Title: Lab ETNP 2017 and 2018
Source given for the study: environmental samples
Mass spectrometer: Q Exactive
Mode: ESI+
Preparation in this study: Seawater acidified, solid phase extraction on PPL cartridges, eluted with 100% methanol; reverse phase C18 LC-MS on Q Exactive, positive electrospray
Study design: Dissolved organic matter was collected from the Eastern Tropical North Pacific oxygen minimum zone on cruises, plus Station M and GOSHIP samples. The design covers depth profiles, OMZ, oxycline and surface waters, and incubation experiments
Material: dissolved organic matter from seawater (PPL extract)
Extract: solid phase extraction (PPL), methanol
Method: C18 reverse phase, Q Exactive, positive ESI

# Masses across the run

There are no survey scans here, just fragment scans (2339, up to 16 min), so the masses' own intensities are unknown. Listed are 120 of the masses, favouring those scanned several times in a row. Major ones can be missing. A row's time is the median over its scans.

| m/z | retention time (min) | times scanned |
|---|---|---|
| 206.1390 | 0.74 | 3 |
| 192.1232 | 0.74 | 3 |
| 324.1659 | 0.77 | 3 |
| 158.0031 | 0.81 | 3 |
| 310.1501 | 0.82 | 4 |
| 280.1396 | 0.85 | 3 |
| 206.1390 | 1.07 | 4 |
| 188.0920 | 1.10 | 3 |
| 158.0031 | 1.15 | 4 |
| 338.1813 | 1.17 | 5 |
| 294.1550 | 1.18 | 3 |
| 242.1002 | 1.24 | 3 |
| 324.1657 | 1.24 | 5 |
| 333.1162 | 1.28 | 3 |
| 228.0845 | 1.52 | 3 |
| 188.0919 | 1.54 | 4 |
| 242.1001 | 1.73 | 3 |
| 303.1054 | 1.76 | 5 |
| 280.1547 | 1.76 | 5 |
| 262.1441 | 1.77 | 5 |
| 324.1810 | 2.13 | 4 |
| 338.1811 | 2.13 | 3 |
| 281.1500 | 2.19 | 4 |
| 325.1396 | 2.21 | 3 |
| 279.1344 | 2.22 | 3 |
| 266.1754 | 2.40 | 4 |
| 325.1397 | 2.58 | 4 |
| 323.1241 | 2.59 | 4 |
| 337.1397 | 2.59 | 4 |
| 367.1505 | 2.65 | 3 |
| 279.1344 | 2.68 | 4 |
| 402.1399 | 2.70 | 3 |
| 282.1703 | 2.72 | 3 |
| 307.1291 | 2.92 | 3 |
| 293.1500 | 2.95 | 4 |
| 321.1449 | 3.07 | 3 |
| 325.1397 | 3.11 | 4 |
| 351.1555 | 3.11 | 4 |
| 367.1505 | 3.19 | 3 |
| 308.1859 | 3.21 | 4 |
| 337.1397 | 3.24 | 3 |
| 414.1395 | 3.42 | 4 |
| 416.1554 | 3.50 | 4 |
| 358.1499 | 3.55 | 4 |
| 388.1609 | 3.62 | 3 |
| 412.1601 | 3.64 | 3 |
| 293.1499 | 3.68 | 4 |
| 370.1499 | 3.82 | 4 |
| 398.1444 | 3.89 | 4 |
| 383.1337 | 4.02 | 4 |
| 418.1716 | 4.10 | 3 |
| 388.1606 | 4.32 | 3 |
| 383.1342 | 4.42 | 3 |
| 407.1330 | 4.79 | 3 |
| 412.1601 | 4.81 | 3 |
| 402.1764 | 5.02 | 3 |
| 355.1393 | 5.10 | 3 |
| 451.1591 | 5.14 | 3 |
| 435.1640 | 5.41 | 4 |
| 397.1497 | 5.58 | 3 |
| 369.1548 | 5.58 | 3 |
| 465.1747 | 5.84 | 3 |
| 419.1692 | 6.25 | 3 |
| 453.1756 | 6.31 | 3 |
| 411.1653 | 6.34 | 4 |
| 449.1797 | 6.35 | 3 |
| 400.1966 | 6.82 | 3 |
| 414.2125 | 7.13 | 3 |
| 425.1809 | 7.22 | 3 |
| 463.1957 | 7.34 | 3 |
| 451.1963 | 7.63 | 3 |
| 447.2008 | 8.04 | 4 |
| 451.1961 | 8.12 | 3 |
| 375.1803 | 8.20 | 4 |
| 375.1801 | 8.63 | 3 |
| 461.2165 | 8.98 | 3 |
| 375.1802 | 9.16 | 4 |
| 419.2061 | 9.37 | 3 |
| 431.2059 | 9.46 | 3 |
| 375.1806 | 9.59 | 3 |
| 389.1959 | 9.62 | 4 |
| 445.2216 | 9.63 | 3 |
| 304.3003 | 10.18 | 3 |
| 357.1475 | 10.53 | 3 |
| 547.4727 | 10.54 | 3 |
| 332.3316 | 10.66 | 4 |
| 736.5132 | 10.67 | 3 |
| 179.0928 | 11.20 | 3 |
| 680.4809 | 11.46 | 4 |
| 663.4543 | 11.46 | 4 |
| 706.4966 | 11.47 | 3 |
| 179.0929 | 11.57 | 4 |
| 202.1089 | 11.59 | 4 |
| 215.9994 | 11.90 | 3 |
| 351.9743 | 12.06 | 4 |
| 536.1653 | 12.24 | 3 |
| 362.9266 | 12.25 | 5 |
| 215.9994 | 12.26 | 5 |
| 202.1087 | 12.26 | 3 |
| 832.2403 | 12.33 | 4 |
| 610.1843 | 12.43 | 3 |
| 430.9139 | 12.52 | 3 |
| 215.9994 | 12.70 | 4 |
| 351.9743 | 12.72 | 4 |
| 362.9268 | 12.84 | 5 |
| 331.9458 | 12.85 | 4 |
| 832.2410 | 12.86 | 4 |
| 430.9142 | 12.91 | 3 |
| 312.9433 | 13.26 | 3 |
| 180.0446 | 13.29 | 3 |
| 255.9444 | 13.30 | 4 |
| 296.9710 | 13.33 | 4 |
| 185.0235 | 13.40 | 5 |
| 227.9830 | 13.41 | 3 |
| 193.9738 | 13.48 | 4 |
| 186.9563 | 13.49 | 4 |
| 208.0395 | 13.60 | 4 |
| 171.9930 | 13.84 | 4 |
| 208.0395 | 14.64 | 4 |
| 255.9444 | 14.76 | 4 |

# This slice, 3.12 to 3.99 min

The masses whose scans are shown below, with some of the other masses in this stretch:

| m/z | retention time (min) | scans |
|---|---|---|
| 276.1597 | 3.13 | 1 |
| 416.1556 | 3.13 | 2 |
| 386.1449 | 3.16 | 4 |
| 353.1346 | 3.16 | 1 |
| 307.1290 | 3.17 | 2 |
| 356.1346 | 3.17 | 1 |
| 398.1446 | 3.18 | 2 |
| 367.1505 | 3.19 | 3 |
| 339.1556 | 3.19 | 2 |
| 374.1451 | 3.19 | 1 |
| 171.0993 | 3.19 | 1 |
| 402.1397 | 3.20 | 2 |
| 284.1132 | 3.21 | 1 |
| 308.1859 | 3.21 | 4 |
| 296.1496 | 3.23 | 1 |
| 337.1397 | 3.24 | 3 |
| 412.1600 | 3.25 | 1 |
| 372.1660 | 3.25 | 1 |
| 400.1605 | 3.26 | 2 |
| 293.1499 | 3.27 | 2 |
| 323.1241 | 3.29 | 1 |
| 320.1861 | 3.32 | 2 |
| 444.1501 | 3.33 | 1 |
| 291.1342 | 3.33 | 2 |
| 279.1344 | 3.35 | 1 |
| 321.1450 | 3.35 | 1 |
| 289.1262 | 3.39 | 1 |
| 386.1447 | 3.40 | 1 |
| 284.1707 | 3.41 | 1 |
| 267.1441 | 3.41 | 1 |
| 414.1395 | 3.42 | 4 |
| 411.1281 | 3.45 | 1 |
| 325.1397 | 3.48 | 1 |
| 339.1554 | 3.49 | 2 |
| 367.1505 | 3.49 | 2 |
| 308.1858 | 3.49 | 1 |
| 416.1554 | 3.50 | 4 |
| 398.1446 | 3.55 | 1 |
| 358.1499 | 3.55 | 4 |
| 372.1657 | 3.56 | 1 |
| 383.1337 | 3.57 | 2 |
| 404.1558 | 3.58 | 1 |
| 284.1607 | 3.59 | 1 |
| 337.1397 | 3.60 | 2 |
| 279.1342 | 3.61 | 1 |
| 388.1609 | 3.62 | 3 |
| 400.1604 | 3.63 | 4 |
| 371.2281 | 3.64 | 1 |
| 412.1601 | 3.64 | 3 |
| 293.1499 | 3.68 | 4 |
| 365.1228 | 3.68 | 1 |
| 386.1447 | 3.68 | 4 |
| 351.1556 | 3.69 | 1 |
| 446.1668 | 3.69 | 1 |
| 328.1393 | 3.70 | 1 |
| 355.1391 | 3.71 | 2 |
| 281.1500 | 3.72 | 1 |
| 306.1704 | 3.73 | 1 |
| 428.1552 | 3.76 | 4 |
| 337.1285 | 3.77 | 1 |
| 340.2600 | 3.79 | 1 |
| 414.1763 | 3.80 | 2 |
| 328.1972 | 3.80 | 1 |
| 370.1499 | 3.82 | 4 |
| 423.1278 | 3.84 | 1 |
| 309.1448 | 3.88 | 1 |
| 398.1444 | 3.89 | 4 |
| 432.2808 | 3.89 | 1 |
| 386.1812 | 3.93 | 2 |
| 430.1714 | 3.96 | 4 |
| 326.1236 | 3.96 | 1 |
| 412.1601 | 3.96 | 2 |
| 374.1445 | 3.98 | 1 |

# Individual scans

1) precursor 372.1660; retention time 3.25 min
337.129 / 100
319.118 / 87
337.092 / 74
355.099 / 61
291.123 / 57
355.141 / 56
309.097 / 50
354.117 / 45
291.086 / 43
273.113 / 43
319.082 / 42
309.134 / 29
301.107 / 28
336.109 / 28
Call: C17H26NO8+; most likely C17H22O8 as [M+NH4]+. No structure assigned. (p = 0.95).
Assigned peaks: 337.129 C17H21O7+ (H2O + NH3 lost); 319.118 C17H19O6+ (2 H2O + NH3 lost); 309.134 C16H21O6+ (CH5NO2 lost); 309.097 C15H17O7+; 301.107 C17H17O5+; 291.123 C16H19O5+; 291.086 C15H15O6+; 273.113 C16H17O4+

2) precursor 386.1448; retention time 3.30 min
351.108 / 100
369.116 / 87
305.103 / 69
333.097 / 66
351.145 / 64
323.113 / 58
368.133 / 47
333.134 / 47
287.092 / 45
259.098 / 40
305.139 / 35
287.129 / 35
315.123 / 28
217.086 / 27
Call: C17H24NO9+; most likely C17H20O9 as [M+NH4]+. No structure assigned. (p = 0.94).
Assigned peaks: 351.108 C17H19O8+ (H2O + NH3 lost); 333.097 C17H17O7+ (2 H2O + NH3 lost); 323.113 C16H19O7+ (CH5NO2 lost); 305.103 C16H17O6+; 287.092 C16H15O5+; 259.098 C15H15O4+; 217.086 C13H13O3+

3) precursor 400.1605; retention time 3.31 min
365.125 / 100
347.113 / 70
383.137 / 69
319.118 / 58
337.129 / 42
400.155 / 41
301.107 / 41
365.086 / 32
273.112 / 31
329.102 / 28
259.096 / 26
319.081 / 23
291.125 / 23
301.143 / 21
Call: C18H26NO9+; most likely C18H22O9 as [M+NH4]+. No structure assigned. (p = 0.94).
Assigned peaks: 365.125 C18H21O8+ (H2O + NH3 lost); 347.113 C18H19O7+ (2 H2O + NH3 lost); 337.129 C17H21O7+ (CH5NO2 lost); 329.102 C18H17O6+; 319.118 C17H19O6+; 319.081 C16H15O7+; 301.107 C17H17O5+; 273.112 C16H17O4+

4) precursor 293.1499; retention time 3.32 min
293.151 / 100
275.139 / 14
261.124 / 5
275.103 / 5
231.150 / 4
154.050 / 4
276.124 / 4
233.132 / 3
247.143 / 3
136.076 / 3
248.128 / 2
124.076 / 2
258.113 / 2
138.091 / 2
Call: Composition C15H21N2O4+; not identified further. (p = 0.97).
Assigned peaks: 293.151 precursor; 276.124 C15H18NO4+ (NH3 lost); 275.139 C15H19N2O3+ (H2O lost); 261.124 C14H17N2O3+ (CH4O lost); 258.113 C15H16NO3+ (H2O + NH3 lost); 248.128 C14H18NO3+ (CH3NO lost); 231.150 C14H19N2O+ (CH2O3 lost); 154.050 C7H8NO3+; 138.091 C8H12NO+; 136.076 C8H10NO+; 124.076 C7H10NO+

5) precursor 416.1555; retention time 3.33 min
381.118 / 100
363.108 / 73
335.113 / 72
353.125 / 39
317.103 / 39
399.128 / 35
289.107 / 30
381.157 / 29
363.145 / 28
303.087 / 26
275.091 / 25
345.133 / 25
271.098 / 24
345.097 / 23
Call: C18H26NO10+; most likely C18H22O10 as [M+NH4]+. No structure assigned. (p = 0.97).
Assigned peaks: 381.118 C18H21O9+ (H2O + NH3 lost); 363.108 C18H19O8+ (2 H2O + NH3 lost); 353.125 C17H21O8+ (CH5NO2 lost); 345.097 C18H17O7+; 335.113 C17H19O7+; 317.103 C17H17O6+; 303.087 C16H15O6+; 289.107 C16H17O5+; 275.091 C15H15O5+; 271.098 C16H15O4+

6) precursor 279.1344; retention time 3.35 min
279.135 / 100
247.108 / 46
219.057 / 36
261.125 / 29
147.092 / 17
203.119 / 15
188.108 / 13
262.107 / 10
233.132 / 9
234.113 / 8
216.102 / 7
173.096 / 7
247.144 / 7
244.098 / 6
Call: Composition C14H19N2O4+; not identified further. (p = 0.95).
Assigned peaks: 279.135 precursor; 262.107 C14H16NO4+ (NH3 lost); 261.125 C14H17N2O3+ (H2O lost); 247.108 C13H15N2O3+ (CH4O lost); 244.098 C14H14NO3+ (H2O + NH3 lost); 234.113 C13H16NO3+ (CH3NO lost); 216.102 C13H14NO2+ (CH5NO2 lost); 203.119 C12H15N2O+ (C2H4O3 lost); 188.108 C12H14NO+ (C2H5NO3 lost); 173.096 C12H13O+; 147.092 C9H11N2+

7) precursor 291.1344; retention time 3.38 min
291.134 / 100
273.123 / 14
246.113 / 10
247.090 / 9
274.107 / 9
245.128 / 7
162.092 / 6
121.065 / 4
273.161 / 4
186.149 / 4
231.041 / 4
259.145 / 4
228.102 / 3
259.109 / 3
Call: Composition C15H19N2O4+; not identified further. (p = 0.98).
Assigned peaks: 291.134 precursor; 274.107 C15H16NO4+ (NH3 lost); 273.123 C15H17N2O3+ (H2O lost); 259.109 C14H15N2O3+ (CH4O lost); 246.113 C14H16NO3+ (CH3NO lost); 245.128 C14H17N2O2+ (CH2O2 lost); 228.102 C14H14NO2+ (CH5NO2 lost); 162.092 C10H12NO+; 121.065 C8H9O+

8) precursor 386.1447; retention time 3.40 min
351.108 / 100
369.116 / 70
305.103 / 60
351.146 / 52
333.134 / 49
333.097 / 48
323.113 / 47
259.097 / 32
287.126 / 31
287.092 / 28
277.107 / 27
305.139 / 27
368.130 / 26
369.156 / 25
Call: C17H24NO9+; most likely C17H20O9 as [M+NH4]+. No structure assigned. (p = 0.94).
Assigned peaks: 351.108 C17H19O8+ (H2O + NH3 lost); 333.097 C17H17O7+ (2 H2O + NH3 lost); 323.113 C16H19O7+ (CH5NO2 lost); 305.103 C16H17O6+; 287.092 C16H15O5+; 277.107 C15H17O5+; 259.097 C15H15O4+

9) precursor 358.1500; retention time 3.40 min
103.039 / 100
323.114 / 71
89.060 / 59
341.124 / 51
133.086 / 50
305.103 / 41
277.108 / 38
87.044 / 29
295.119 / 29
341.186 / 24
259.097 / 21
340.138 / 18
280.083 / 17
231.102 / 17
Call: Composition C16H24NO8+; not identified further. (p = 1.00).
Assigned peaks: 341.124 C16H21O8+ (NH3 lost); 323.114 C16H19O7+ (H2O + NH3 lost); 305.103 C16H17O6+ (2 H2O + NH3 lost); 295.119 C15H19O6+ (CH5NO2 lost); 280.083 C13H14NO6+; 277.108 C15H17O5+; 259.097 C15H15O4+; 231.102 C14H15O3+; 133.086 C6H13O3+; 103.039 C4H7O3+; 89.060 C4H9O2+; 87.044 C4H7O2+

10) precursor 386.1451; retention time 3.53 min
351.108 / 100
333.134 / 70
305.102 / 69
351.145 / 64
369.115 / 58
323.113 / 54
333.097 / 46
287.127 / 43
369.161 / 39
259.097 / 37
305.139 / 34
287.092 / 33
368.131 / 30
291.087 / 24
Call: C17H24NO9+; most likely C17H20O9 as [M+NH4]+. No structure assigned. (p = 0.94).
Assigned peaks: 351.108 C17H19O8+ (H2O + NH3 lost); 333.097 C17H17O7+ (2 H2O + NH3 lost); 323.113 C16H19O7+ (CH5NO2 lost); 305.102 C16H17O6+; 291.087 C15H15O6+; 287.092 C16H15O5+; 259.097 C15H15O4+

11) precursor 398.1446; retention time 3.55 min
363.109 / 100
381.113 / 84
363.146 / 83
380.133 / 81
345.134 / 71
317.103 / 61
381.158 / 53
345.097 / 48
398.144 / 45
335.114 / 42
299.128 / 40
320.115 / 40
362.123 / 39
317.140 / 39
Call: Composition C18H24NO9+; not identified further. (p = 0.95).
Assigned peaks: 398.144 precursor; 380.133 C18H22NO8+ (H2O lost); 363.109 C18H19O8+ (H2O + NH3 lost); 362.123 C18H20NO7+ (2 H2O lost); 345.097 C18H17O7+ (2 H2O + NH3 lost); 335.114 C17H19O7+ (CH5NO2 lost); 317.103 C17H17O6+

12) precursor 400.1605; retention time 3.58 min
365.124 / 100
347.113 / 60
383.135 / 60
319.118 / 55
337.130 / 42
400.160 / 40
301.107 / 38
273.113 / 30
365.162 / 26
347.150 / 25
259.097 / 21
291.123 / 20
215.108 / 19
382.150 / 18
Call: Composition C18H26NO9+; not identified further. (p = 1.00).
Assigned peaks: 400.160 precursor; 383.135 C18H23O9+ (NH3 lost); 382.150 C18H24NO8+ (H2O lost); 365.124 C18H21O8+ (H2O + NH3 lost); 347.113 C18H19O7+ (2 H2O + NH3 lost); 337.130 C17H21O7+ (CH5NO2 lost); 319.118 C17H19O6+; 301.107 C17H17O5+; 291.123 C16H19O5+; 273.113 C16H17O4+; 259.097 C15H15O4+; 215.108 C14H15O2+

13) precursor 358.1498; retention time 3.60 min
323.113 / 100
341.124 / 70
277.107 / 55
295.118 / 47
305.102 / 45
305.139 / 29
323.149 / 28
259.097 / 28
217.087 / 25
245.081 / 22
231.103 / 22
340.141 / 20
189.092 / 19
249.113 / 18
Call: Composition C16H24NO8+; not identified further. (p = 1.00).
Assigned peaks: 341.124 C16H21O8+ (NH3 lost); 323.113 C16H19O7+ (H2O + NH3 lost); 305.102 C16H17O6+ (2 H2O + NH3 lost); 295.118 C15H19O6+ (CH5NO2 lost); 277.107 C15H17O5+; 259.097 C15H15O4+; 249.113 C14H17O4+; 245.081 C14H13O4+; 231.103 C14H15O3+; 217.087 C13H13O3+; 189.092 C12H13O2+

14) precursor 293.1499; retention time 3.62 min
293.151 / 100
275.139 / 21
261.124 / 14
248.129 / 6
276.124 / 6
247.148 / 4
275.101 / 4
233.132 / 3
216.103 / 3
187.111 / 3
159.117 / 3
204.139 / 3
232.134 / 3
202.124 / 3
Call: C15H21N2O4+; most likely C15H20N2O4 as [M+H]+. No structure assigned. (p = 0.74).
Assigned peaks: 293.151 precursor; 276.124 C15H18NO4+ (NH3 lost); 275.139 C15H19N2O3+ (H2O lost); 261.124 C14H17N2O3+ (CH4O lost); 248.129 C14H18NO3+ (CH3NO lost); 232.134 C14H18NO2+ (CH3NO2 lost); 216.103 C13H14NO2+ (C2H7NO2 lost); 204.139 C13H18NO+ (C2H3NO3 lost); 202.124 C13H16NO+ (C2H5NO3 lost); 187.111 C13H15O+; 159.117 C12H15+
Candidates for C15H20N2O4 [M+H]+, with the chance of each: Bripiodionen, CC(C)C1OC(=C2C(=O)C(CC(N)=O)N=C2O)C=CC1C: 0.06; Epiderstatin, CC1CC(C)C(O)=NC1=CC(=O)CC1CC(=O)N=C(O)C1: 0.05; something else: 0.89

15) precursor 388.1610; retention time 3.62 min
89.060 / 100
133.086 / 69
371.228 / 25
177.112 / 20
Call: C17H26NO9+; most likely C17H22O9 as [M+NH4]+. No structure assigned. (p = 0.87).
Assigned peaks: 177.112 C8H17O4+; 133.086 C6H13O3+; 89.060 C4H9O2+

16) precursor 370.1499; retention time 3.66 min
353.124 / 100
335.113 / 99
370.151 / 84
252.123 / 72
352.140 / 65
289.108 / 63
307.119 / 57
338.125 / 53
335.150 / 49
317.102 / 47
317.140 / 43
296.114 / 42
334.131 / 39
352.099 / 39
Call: Composition C17H24NO8+; not identified further. (p = 0.99).
Assigned peaks: 370.151 precursor; 353.124 C17H21O8+ (NH3 lost); 352.140 C17H22NO7+ (H2O lost); 338.125 C16H20NO7+ (CH4O lost); 335.113 C17H19O7+ (H2O + NH3 lost); 317.102 C17H17O6+ (2 H2O + NH3 lost); 307.119 C16H19O6+ (CH5NO2 lost); 296.114 C14H18NO6+ (C3H6O2 lost); 289.108 C16H17O5+; 252.123 C13H18NO4+

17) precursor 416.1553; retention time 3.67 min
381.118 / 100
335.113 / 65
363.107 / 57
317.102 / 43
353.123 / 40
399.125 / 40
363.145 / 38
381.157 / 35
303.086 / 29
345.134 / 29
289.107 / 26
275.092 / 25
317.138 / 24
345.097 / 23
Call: C18H26NO10+; most likely C18H22O10 as [M+NH4]+. No structure assigned. (p = 0.97).
Assigned peaks: 381.118 C18H21O9+ (H2O + NH3 lost); 363.107 C18H19O8+ (2 H2O + NH3 lost); 353.123 C17H21O8+ (CH5NO2 lost); 345.097 C18H17O7+; 335.113 C17H19O7+; 317.102 C17H17O6+; 303.086 C16H15O6+; 289.107 C16H17O5+; 275.092 C15H15O5+

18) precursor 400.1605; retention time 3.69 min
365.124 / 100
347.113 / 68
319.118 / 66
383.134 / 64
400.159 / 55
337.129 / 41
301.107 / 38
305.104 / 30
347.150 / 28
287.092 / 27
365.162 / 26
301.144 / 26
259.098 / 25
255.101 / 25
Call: Composition C18H26NO9+; not identified further. (p = 1.00).
Assigned peaks: 400.159 precursor; 383.134 C18H23O9+ (NH3 lost); 365.124 C18H21O8+ (H2O + NH3 lost); 347.113 C18H19O7+ (2 H2O + NH3 lost); 337.129 C17H21O7+ (CH5NO2 lost); 319.118 C17H19O6+; 305.104 C16H17O6+; 301.107 C17H17O5+; 287.092 C16H15O5+; 259.098 C15H15O4+; 255.101 C16H15O3+

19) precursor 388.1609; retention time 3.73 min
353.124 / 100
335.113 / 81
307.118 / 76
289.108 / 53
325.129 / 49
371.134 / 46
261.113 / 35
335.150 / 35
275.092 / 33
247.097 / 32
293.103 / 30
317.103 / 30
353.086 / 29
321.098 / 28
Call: C17H26NO9+; most likely C17H22O9 as [M+NH4]+. No structure assigned. (p = 0.97). Likely class: Prenol lipids.
Assigned peaks: 371.134 C17H23O9+ (NH3 lost); 353.124 C17H21O8+ (H2O + NH3 lost); 335.113 C17H19O7+ (2 H2O + NH3 lost); 325.129 C16H21O7+ (CH5NO2 lost); 321.098 C16H17O7+; 317.103 C17H17O6+; 307.118 C16H19O6+; 293.103 C15H17O6+; 289.108 C16H17O5+; 275.092 C15H15O5+; 261.113 C15H17O4+; 247.097 C14H15O4+

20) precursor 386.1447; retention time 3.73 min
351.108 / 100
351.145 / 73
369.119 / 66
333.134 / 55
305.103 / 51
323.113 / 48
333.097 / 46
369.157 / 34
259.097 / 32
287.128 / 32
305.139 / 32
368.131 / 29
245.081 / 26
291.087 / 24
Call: C17H24NO9+; most likely C17H20O9 as [M+NH4]+. No structure assigned. (p = 0.94).
Assigned peaks: 369.119 C17H21O9+ (NH3 lost); 351.108 C17H19O8+ (H2O + NH3 lost); 333.097 C17H17O7+ (2 H2O + NH3 lost); 323.113 C16H19O7+ (CH5NO2 lost); 305.103 C16H17O6+; 291.087 C15H15O6+; 259.097 C15H15O4+; 245.081 C14H13O4+

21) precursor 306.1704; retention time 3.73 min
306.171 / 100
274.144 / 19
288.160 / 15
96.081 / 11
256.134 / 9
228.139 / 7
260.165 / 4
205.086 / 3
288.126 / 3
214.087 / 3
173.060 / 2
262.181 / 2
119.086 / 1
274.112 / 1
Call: C17H24NO4+; most likely C17H23NO4 as [M+H]+. No structure assigned. (p = 0.89).
Assigned peaks: 306.171 precursor; 288.160 C17H22NO3+ (H2O lost); 274.144 C16H20NO3+ (CH4O lost); 262.181 C16H24NO2+ (CO2 lost); 260.165 C16H22NO2+ (CH2O2 lost); 256.134 C16H18NO2+; 228.139 C15H18NO+ (C2H6O3 lost); 205.086 C12H13O3+; 173.060 C11H9O2+; 119.086 C9H11+; 96.081 C6H10N+

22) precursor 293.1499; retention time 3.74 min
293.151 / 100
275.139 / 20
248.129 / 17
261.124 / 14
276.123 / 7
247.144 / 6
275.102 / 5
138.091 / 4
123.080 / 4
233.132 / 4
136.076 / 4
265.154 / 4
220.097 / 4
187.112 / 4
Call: C15H21N2O4+; most likely C15H20N2O4 as [M+H]+. No structure assigned. (p = 0.74).
Assigned peaks: 293.151 precursor; 276.123 C15H18NO4+ (NH3 lost); 275.139 C15H19N2O3+ (H2O lost); 265.154 C14H21N2O3+ (CO lost); 261.124 C14H17N2O3+ (CH4O lost); 248.129 C14H18NO3+ (CH3NO lost); 247.144 C14H19N2O2+ (CH2O2 lost); 220.097 C12H14NO3+ (C3H7NO lost); 187.112 C13H15O+; 138.091 C8H12NO+; 136.076 C8H10NO+; 123.080 C8H11O+
Candidates for C15H20N2O4 [M+H]+, with the chance of each: Bripiodionen, CC(C)C1OC(=C2C(=O)C(CC(N)=O)N=C2O)C=CC1C: 0.06; Epiderstatin, CC1CC(C)C(O)=NC1=CC(=O)CC1CC(=O)N=C(O)C1: 0.05; something else: 0.89

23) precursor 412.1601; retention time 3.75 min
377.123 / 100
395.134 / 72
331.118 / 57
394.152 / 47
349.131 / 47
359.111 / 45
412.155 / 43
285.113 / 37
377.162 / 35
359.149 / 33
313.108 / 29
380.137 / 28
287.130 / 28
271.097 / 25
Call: Composition C19H26NO9+; not identified further. (p = 0.98).
Assigned peaks: 395.134 C19H23O9+ (NH3 lost); 377.123 C19H21O8+ (H2O + NH3 lost); 331.118 C18H19O6+; 313.108 C18H17O5+; 285.113 C17H17O4+; 271.097 C16H15O4+

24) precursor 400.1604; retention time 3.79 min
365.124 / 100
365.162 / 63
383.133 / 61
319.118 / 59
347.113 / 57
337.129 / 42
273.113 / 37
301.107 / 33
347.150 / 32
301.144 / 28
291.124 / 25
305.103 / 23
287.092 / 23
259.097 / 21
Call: Composition C18H26NO9+; not identified further. (p = 1.00).
Assigned peaks: 383.133 C18H23O9+ (NH3 lost); 365.124 C18H21O8+ (H2O + NH3 lost); 347.113 C18H19O7+ (2 H2O + NH3 lost); 337.129 C17H21O7+ (CH5NO2 lost); 319.118 C17H19O6+; 305.103 C16H17O6+; 301.107 C17H17O5+; 291.124 C16H19O5+; 287.092 C16H15O5+; 273.113 C16H17O4+; 259.097 C15H15O4+

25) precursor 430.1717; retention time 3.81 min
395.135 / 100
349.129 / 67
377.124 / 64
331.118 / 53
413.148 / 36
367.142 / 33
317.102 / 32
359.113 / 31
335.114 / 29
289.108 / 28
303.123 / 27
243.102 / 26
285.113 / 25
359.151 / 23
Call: C19H28NO10+; most likely C19H24O10 as [M+NH4]+. No structure assigned. (p = 0.96).
Assigned peaks: 395.135 C19H23O9+ (H2O + NH3 lost); 377.124 C19H21O8+ (2 H2O + NH3 lost); 359.113 C19H19O7+; 349.129 C18H21O7+; 335.114 C17H19O7+; 331.118 C18H19O6+; 317.102 C17H17O6+; 303.123 C17H19O5+; 289.108 C16H17O5+; 285.113 C17H17O4+

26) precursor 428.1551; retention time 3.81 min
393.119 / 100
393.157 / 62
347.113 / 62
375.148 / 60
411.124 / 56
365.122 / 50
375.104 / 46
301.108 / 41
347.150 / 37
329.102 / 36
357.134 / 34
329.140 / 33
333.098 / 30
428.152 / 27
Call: C19H26NO10+; most likely C19H22O10 as [M+NH4]+. No structure assigned. (p = 0.95).
Assigned peaks: 428.152 precursor; 393.119 C19H21O9+ (H2O + NH3 lost); 347.113 C18H19O7+; 333.098 C17H17O7+; 329.102 C18H17O6+; 301.108 C17H17O5+

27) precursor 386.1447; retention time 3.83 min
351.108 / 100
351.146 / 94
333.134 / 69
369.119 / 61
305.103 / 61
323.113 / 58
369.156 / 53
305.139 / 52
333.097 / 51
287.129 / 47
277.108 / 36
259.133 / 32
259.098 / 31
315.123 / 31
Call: C17H24NO9+; most likely C17H20O9 as [M+NH4]+. No structure assigned. (p = 0.93).
Assigned peaks: 369.119 C17H21O9+ (NH3 lost); 351.108 C17H19O8+ (H2O + NH3 lost); 333.097 C17H17O7+ (2 H2O + NH3 lost); 323.113 C16H19O7+ (CH5NO2 lost); 305.103 C16H17O6+; 277.108 C15H17O5+; 259.133 C16H19O3+; 259.098 C15H15O4+

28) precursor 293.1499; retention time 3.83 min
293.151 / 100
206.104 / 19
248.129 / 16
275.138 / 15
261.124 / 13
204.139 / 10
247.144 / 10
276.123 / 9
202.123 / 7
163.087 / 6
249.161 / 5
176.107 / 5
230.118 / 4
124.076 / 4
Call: Composition C15H21N2O4+; not identified further. (p = 0.98).
Assigned peaks: 293.151 precursor; 276.123 C15H18NO4+ (NH3 lost); 261.124 C14H17N2O3+ (CH4O lost); 249.161 C14H21N2O2+ (CO2 lost); 248.129 C14H18NO3+ (CH3NO lost); 247.144 C14H19N2O2+ (CH2O2 lost); 230.118 C14H16NO2+ (CH5NO2 lost); 206.104 C11H14N2O2+•; 204.139 C13H18NO+ (C2H3NO3 lost); 202.123 C13H16NO+ (C2H5NO3 lost); 176.107 C11H14NO+; 163.087 C9H11N2O+; 124.076 C7H10NO+
Candidates for C15H20N2O4 [M+H]+, with the chance of each: Bripiodionen, CC(C)C1OC(=C2C(=O)C(CC(N)=O)N=C2O)C=CC1C: 0.16; Epiderstatin, CC1CC(C)C(O)=NC1=CC(=O)CC1CC(=O)N=C(O)C1: 0.13; CC1CC(C)C(O)=C(C(=N)CC2CC(=O)NC(=O)C2)C1=O: 0.04; something else: 0.67

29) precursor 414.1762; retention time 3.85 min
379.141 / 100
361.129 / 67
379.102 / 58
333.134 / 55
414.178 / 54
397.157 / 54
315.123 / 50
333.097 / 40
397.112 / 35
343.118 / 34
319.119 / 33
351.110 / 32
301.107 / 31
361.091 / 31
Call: C19H28NO9+; most likely C19H24O9 as [M+NH4]+. No structure assigned. (p = 0.97).
Assigned peaks: 414.178 precursor; 379.141 C19H23O8+ (H2O + NH3 lost); 361.129 C19H21O7+ (2 H2O + NH3 lost); 343.118 C19H19O6+; 333.134 C18H21O6+; 333.097 C17H17O7+; 319.119 C17H19O6+; 315.123 C18H19O5+; 301.107 C17H17O5+

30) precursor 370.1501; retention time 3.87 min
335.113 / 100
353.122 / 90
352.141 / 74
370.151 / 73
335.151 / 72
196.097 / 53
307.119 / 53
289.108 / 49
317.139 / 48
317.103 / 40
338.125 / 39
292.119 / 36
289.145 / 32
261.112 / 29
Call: Composition C17H24NO8+; not identified further. (p = 0.99).
Assigned peaks: 370.151 precursor; 352.141 C17H22NO7+ (H2O lost); 338.125 C16H20NO7+ (CH4O lost); 335.113 C17H19O7+ (H2O + NH3 lost); 317.103 C17H17O6+ (2 H2O + NH3 lost); 307.119 C16H19O6+ (CH5NO2 lost); 292.119 C15H18NO5+ (C2H6O3 lost); 289.108 C16H17O5+; 261.112 C15H17O4+; 196.097 C10H14NO3+

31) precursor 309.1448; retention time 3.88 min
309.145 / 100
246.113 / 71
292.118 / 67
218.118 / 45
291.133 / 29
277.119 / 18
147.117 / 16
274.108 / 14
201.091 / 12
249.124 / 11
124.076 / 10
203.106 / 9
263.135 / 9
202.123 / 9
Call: Composition C15H21N2O5+; not identified further. (p = 0.99).
Assigned peaks: 309.145 precursor; 292.118 C15H18NO5+ (NH3 lost); 277.119 C14H17N2O4+ (CH4O lost); 274.108 C15H16NO4+ (H2O + NH3 lost); 249.124 C13H17N2O3+ (C2H4O2 lost); 246.113 C14H16NO3+ (CH5NO2 lost); 218.118 C13H16NO2+ (C2H5NO3 lost); 203.106 C13H15O2+; 202.123 C13H16NO+; 201.091 C13H13O2+; 147.117 C11H15+; 124.076 C7H10NO+

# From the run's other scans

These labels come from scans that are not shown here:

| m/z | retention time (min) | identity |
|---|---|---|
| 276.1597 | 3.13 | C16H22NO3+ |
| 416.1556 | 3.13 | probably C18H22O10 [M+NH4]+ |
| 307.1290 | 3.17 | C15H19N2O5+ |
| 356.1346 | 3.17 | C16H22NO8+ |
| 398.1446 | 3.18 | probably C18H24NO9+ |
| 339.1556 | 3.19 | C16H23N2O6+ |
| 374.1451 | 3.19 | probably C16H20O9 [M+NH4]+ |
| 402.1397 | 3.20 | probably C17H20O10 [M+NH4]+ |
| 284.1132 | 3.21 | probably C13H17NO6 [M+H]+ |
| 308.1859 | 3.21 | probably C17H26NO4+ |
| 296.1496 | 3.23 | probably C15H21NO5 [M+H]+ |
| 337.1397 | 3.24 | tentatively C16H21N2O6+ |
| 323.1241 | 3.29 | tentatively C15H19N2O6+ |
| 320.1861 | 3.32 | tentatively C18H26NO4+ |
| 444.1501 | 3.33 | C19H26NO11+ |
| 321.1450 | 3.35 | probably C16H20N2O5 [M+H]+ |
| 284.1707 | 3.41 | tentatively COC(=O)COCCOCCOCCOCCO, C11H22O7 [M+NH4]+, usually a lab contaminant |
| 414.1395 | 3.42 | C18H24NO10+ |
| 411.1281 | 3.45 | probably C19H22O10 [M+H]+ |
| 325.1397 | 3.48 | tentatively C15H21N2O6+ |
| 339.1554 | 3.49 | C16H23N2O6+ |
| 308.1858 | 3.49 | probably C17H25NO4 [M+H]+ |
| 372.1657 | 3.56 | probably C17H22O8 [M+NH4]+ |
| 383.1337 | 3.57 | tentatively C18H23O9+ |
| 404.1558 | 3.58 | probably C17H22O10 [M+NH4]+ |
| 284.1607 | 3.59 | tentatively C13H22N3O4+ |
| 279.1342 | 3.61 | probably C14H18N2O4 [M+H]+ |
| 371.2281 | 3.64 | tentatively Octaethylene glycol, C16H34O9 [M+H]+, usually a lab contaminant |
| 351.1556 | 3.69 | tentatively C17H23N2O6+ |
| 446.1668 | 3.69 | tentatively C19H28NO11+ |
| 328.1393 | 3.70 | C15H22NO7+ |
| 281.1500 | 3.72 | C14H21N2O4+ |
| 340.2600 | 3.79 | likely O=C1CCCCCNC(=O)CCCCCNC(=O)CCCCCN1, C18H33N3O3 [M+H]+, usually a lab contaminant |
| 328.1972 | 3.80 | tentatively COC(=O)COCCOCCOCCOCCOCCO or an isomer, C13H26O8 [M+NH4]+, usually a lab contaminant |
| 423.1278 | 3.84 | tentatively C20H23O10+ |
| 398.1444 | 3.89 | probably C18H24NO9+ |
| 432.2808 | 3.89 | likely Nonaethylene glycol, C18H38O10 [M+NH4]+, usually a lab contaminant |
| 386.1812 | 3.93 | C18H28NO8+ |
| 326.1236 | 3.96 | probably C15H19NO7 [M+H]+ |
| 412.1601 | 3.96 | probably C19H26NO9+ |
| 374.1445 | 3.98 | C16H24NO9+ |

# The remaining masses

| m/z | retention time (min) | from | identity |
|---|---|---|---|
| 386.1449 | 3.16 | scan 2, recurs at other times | probably C17H20O9 [M+NH4]+ (perhaps background, or a peak's tail) |
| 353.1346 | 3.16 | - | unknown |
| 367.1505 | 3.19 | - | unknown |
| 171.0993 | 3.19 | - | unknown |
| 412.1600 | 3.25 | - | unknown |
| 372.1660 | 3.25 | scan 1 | probably C17H22O8 [M+NH4]+ |
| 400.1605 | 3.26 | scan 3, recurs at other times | probably C18H22O9 [M+NH4]+ (perhaps background, or a peak's tail) |
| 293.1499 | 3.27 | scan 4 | C15H21N2O4+ |
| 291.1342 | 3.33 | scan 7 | C15H19N2O4+ |
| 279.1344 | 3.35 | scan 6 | C14H19N2O4+ |
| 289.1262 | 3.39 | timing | probably [M+Na]+ of the molecule that gives 284.1707 (tentatively COC(=O)COCCOCCOCCOCCO), usually a lab contaminant |
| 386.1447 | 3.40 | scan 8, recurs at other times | probably C17H20O9 [M+NH4]+ (perhaps background, or a peak's tail) |
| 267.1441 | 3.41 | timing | probably [M+H]+ of the molecule that gives 284.1707 (tentatively COC(=O)COCCOCCOCCOCCO), usually a lab contaminant |
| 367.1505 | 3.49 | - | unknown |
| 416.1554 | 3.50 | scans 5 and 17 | probably C18H22O10 [M+NH4]+ |
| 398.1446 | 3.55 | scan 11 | C18H24NO9+ |
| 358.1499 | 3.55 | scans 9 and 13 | C16H24NO8+ |
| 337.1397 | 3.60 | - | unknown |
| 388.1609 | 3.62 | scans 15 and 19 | probably C17H22O9 [M+NH4]+ |
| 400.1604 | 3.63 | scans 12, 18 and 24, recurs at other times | C18H26NO9+ (perhaps background, or a peak's tail) |
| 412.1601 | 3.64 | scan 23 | C19H26NO9+ |
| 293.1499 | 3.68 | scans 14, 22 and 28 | probably C15H20N2O4 [M+H]+ |
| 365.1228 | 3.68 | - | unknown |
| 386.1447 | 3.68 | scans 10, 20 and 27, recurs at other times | probably C17H20O9 [M+NH4]+ (perhaps background, or a peak's tail) |
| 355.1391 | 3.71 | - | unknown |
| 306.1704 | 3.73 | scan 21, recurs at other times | probably C17H23NO4 [M+H]+ (perhaps background, or a peak's tail) |
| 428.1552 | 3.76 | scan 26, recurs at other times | probably C19H22O10 [M+NH4]+ (perhaps background, or a peak's tail) |
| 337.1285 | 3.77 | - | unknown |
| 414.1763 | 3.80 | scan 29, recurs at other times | probably C19H24O9 [M+NH4]+ (perhaps background, or a peak's tail) |
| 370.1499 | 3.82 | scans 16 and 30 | C17H24NO8+ |
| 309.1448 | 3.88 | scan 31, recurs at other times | C15H21N2O5+ (perhaps background, or a peak's tail) |
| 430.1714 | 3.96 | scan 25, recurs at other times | probably C19H24O10 [M+NH4]+ (perhaps background, or a peak's tail) |

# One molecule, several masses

- At 3.41 min, 3 masses probably come from one molecule, tentatively COC(=O)COCCOCCOCCOCCO (C11H22O7), usually a lab contaminant: 284.1707 [M+NH4]+, 267.1441 [M+H]+ and 289.1262 [M+Na]+.